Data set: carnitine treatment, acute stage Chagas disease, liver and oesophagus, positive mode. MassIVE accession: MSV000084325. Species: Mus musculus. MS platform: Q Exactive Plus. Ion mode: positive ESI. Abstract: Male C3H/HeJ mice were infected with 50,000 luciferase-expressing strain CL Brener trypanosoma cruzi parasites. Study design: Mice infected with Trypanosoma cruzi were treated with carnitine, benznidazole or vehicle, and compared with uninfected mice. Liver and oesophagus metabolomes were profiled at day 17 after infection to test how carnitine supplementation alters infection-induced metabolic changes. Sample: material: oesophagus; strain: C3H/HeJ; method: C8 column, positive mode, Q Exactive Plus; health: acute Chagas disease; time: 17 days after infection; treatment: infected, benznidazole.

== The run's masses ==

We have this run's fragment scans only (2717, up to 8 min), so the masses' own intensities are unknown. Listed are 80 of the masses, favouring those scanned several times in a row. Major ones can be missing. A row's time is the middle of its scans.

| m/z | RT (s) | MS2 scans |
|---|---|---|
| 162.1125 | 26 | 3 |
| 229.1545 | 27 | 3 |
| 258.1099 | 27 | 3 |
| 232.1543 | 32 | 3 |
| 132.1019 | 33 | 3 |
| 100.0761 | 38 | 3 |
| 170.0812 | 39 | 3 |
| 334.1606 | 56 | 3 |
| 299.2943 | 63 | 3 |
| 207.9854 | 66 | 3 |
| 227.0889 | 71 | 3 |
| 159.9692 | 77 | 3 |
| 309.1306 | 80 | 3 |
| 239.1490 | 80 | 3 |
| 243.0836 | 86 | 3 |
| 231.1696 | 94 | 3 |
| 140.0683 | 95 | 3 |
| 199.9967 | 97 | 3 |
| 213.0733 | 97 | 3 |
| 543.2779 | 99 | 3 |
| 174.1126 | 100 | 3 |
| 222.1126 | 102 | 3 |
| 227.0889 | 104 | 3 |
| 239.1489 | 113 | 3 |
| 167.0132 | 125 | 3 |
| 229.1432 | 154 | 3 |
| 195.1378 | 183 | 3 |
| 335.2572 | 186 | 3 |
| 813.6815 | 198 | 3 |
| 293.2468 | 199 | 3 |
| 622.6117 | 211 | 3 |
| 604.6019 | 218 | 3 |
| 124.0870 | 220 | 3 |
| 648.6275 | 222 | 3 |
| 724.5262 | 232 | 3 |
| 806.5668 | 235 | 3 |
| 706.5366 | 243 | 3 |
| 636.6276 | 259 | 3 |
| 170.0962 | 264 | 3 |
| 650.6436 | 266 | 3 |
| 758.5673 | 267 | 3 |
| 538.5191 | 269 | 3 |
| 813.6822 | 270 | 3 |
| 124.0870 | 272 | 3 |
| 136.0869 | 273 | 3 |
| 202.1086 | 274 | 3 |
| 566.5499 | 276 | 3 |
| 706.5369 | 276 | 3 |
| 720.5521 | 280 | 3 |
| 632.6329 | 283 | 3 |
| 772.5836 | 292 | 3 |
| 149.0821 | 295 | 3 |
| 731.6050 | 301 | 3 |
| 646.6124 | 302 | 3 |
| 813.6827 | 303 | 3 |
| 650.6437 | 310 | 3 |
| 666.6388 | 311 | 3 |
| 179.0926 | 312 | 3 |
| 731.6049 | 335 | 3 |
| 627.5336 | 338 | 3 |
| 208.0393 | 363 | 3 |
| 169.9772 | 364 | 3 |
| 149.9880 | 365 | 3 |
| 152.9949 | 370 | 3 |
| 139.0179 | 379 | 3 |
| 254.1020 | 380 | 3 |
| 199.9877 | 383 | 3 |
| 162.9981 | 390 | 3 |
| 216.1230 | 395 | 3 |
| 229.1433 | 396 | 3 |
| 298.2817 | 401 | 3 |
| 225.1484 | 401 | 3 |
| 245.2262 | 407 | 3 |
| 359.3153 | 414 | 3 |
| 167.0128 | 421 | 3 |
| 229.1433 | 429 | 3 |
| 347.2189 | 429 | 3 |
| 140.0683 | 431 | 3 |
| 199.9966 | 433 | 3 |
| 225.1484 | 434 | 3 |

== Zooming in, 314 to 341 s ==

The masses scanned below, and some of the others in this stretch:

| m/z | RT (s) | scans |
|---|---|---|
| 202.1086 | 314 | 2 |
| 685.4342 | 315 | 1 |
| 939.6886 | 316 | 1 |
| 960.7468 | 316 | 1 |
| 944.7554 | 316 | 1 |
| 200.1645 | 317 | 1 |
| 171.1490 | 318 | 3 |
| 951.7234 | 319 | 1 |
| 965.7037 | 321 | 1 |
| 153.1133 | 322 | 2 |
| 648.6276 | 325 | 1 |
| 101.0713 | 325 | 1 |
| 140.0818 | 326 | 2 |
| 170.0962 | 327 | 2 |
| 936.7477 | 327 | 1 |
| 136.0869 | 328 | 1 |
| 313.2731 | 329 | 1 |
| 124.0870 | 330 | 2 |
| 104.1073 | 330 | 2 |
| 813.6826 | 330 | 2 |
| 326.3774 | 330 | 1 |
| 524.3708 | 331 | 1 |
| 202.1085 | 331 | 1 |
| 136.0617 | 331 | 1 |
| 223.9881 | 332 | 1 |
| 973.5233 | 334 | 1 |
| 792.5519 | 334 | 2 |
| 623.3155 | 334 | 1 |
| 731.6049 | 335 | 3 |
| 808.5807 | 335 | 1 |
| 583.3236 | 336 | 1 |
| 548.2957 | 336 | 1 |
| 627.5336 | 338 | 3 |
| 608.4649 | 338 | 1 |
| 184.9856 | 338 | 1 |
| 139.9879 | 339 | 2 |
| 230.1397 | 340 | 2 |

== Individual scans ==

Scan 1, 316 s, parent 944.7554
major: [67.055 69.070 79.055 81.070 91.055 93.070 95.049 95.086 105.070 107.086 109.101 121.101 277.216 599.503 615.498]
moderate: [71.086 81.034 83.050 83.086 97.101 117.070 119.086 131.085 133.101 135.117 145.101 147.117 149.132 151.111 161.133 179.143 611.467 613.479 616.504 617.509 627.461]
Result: Best ion formula, uncertain: C57H102NO9+.

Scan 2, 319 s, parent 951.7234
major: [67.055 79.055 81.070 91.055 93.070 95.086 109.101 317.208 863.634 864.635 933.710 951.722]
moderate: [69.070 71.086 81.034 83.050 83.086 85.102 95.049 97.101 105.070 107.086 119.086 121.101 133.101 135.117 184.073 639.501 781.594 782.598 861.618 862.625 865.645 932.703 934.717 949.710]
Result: Fragments with one fitting formula: 95.086 C7H11+, 93.070 C7H9+, 81.070 C6H9+, 79.055 C6H7+, 67.055 C5H7+. Formula: undetermined. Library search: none.

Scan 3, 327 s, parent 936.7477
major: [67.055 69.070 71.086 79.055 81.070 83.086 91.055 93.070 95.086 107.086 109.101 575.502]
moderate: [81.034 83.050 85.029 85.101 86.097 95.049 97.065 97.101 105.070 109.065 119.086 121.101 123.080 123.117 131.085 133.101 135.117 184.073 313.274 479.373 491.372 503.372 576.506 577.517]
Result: Best ion formula, uncertain: C55H102NO10+.

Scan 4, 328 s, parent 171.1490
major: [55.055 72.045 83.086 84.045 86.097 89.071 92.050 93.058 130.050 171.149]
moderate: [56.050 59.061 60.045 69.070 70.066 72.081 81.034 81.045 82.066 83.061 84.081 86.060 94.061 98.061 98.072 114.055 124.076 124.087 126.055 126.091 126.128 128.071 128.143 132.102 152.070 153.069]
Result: Mass differences fit C2H7N to 126.091. Ion C9H19N2O+, likely [M+H]+ of C9H18N2O; structure open.
Structure candidates for C9H18N2O [M+H]+, most likely first: 3-Cyclohexyl-1,1-dimethylurea, CN(C)C(=O)NC1CCCCC1 (0.35); none of these (0.65)

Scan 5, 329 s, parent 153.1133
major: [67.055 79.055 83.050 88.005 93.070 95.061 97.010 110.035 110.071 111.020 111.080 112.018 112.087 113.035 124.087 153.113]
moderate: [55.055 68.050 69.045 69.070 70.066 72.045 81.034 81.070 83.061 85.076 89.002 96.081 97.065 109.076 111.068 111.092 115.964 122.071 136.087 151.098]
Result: Mass differences fit NH3 to 136.087, CH5N to 122.071, C3H6 to 111.068. Composition C7H13N4+; not identified further.

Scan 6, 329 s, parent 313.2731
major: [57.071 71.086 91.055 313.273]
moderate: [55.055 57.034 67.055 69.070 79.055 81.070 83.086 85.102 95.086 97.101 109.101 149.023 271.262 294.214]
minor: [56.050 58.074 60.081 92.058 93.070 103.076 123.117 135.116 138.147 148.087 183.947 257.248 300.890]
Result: Tentatively the lipid MG 16:0 (C19H38O4, [M+H-H2O]+).

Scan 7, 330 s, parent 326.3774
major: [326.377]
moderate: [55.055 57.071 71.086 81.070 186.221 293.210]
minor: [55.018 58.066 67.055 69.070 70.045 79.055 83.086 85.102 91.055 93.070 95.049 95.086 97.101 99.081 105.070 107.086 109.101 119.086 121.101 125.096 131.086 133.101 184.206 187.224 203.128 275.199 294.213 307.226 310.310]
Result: Composition C22H48N+; not identified further. This scan alone may not settle the call.

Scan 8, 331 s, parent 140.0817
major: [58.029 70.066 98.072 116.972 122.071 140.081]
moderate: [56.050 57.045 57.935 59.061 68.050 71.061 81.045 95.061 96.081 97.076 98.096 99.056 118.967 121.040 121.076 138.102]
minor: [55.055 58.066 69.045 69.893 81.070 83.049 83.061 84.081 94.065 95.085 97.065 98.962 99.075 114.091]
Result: Mass differences fit H2O to 122.071, C2H2O to 98.072. Ion C6H10N3O+, likely [M+H]+ of C6H9N3O; structure open.

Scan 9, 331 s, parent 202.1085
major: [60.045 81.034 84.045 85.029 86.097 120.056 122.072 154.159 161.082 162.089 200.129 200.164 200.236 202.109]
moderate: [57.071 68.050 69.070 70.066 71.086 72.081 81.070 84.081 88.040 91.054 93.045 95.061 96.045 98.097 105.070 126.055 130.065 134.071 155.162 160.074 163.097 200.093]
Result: Best ion formula, uncertain: C10H12N5+. This scan alone may not settle the call.

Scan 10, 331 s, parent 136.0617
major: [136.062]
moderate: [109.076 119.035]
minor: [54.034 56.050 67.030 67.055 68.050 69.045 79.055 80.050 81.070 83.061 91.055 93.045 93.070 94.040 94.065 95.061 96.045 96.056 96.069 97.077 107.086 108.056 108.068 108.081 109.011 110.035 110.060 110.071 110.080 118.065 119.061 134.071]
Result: Mass differences fit NH3 to 119.035. Composition C5H6N5+; not identified further.

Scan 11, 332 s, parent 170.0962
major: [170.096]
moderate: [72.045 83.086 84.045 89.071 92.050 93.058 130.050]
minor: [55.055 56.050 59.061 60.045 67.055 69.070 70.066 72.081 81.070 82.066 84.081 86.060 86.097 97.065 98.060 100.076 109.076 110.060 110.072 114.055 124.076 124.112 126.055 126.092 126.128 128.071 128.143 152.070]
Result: Mass differences fit C6H6 to 92.050. Composition C12H12N+; not identified further.

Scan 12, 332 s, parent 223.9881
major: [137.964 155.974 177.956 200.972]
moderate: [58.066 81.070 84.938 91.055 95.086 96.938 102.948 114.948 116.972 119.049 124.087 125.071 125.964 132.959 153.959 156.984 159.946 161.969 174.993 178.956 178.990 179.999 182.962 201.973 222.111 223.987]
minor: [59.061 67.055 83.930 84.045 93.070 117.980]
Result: Reads as inorganic or metal-containing ion.

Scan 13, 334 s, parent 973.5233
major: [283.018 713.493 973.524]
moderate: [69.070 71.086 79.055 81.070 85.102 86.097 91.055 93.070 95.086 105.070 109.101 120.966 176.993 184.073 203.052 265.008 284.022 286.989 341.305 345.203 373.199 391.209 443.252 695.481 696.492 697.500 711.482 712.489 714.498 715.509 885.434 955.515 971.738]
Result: Tentatively CCCCCCCCCCCCCCCCCC(=O)OCC(COP(=O)(O)OC1C(O)C(O)C(O)C(O)C1O)OC(=O)CCCC=CCC1C2CC(OO2)C1C=CC(CCCCC)OO or a related isomer (C47H83O17P, [M+Na]+).
Structure candidates for C47H83O17P [M+Na]+, most likely first: CCCCCCCCCCCCCCCCCC(=O)OCC(COP(=O)(O)OC1C(O)C(O)C(O)C(O)C1O)OC(=O)CCCC=CCC1C2CC(OO2)C1C=CC(CCCCC)OO (0.42); CCC=CCC(O)C=CC1OC(O)CC(O)C1CC=CCCCC(=O)OC(COC(=O)CCCCCCCCCCCCCCCCC)COP(=O)(O)OC1C(O)C(O)C(O)C(O)C1O (0.06); none of these (0.52)

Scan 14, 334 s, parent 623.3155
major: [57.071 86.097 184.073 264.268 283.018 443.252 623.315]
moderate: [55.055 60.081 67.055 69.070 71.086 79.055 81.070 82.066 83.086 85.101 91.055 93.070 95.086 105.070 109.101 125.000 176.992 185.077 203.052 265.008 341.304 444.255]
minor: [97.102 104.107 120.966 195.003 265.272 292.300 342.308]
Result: Mass differences fit C6H12O6 to 443.252. Fragments with one fitting formula: 95.086 C7H11+, 86.097 C5H12N+, 71.086 C5H11+, 67.055 C5H7+, 57.071 C4H9+. Formula: undetermined. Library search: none.

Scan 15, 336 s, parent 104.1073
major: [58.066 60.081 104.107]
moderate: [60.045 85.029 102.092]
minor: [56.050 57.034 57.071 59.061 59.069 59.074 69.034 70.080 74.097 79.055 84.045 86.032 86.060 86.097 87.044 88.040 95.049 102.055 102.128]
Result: Mass differences fit C2H6O to 58.066. Best ion formula, uncertain: C5H14NO+. Possibly formed in the source.

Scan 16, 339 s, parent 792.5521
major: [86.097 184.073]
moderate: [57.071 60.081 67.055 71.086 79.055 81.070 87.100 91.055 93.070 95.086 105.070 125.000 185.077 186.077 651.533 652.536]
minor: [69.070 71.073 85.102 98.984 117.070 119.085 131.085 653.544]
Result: Best ion formula, uncertain: C45H79NO8P+. Class: Glycerophospholipids.

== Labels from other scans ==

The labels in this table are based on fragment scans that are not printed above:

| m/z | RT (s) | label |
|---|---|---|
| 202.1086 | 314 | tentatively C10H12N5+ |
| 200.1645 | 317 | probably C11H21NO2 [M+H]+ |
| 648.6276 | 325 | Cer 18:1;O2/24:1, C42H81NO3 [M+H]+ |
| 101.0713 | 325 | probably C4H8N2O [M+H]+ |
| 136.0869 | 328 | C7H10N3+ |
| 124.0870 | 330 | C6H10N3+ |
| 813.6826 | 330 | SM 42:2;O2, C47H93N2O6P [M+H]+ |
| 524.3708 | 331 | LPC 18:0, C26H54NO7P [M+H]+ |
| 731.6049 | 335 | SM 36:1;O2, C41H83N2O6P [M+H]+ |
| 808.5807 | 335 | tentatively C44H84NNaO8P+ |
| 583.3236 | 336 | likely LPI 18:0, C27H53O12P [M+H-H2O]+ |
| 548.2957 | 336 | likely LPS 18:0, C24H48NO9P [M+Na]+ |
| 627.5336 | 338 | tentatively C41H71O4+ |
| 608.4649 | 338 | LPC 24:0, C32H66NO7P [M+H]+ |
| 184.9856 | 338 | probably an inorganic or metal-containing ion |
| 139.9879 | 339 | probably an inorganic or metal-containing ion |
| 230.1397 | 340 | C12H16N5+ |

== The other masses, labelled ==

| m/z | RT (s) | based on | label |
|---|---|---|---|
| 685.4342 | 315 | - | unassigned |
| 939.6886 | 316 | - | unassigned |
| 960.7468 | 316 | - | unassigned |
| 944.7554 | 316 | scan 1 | tentatively C57H102NO9+ |
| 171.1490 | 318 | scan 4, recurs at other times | probably C9H18N2O [M+H]+ (perhaps background, or a peak's tail) |
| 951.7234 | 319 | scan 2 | unassigned |
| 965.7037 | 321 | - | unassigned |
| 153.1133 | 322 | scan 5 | C7H13N4+ |
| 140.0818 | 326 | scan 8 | probably C6H9N3O [M+H]+ |
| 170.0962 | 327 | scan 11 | probably C12H12N+ |
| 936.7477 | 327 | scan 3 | tentatively C55H102NO10+ |
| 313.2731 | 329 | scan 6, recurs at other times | tentatively MG 16:0, C19H38O4 [M+H-H2O]+ (perhaps background, or a peak's tail) |
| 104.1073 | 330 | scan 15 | tentatively C5H14NO+ |
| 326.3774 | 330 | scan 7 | probably C22H48N+ |
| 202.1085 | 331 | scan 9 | tentatively C10H12N5+ |
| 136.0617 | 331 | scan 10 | probably C5H6N5+ |
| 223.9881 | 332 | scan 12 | probably an inorganic or metal-containing ion |
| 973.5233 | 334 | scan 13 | tentatively CCCCCCCCCCCCCCCCCC(=O)OCC(COP(=O)(O)OC1C(O)C(O)C(O)C(O)C1O)OC(=O)CCCC=CCC1C2CC(OO2)C1C=CC(CCCCC)OO or an isomer, C47H83O17P [M+Na]+ |
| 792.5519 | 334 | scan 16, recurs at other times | tentatively C45H79NO8P+ (perhaps background, or a peak's tail) |
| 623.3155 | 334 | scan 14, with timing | probably [M+Na]+ of the molecule that gives 583.3236 (likely LPI 18:0) |

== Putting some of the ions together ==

- At 336 s, 2 masses probably come from one molecule, likely LPI 18:0 (C27H53O12P): 583.3236 [M+H-H2O]+ and 623.3155 [M+Na]+.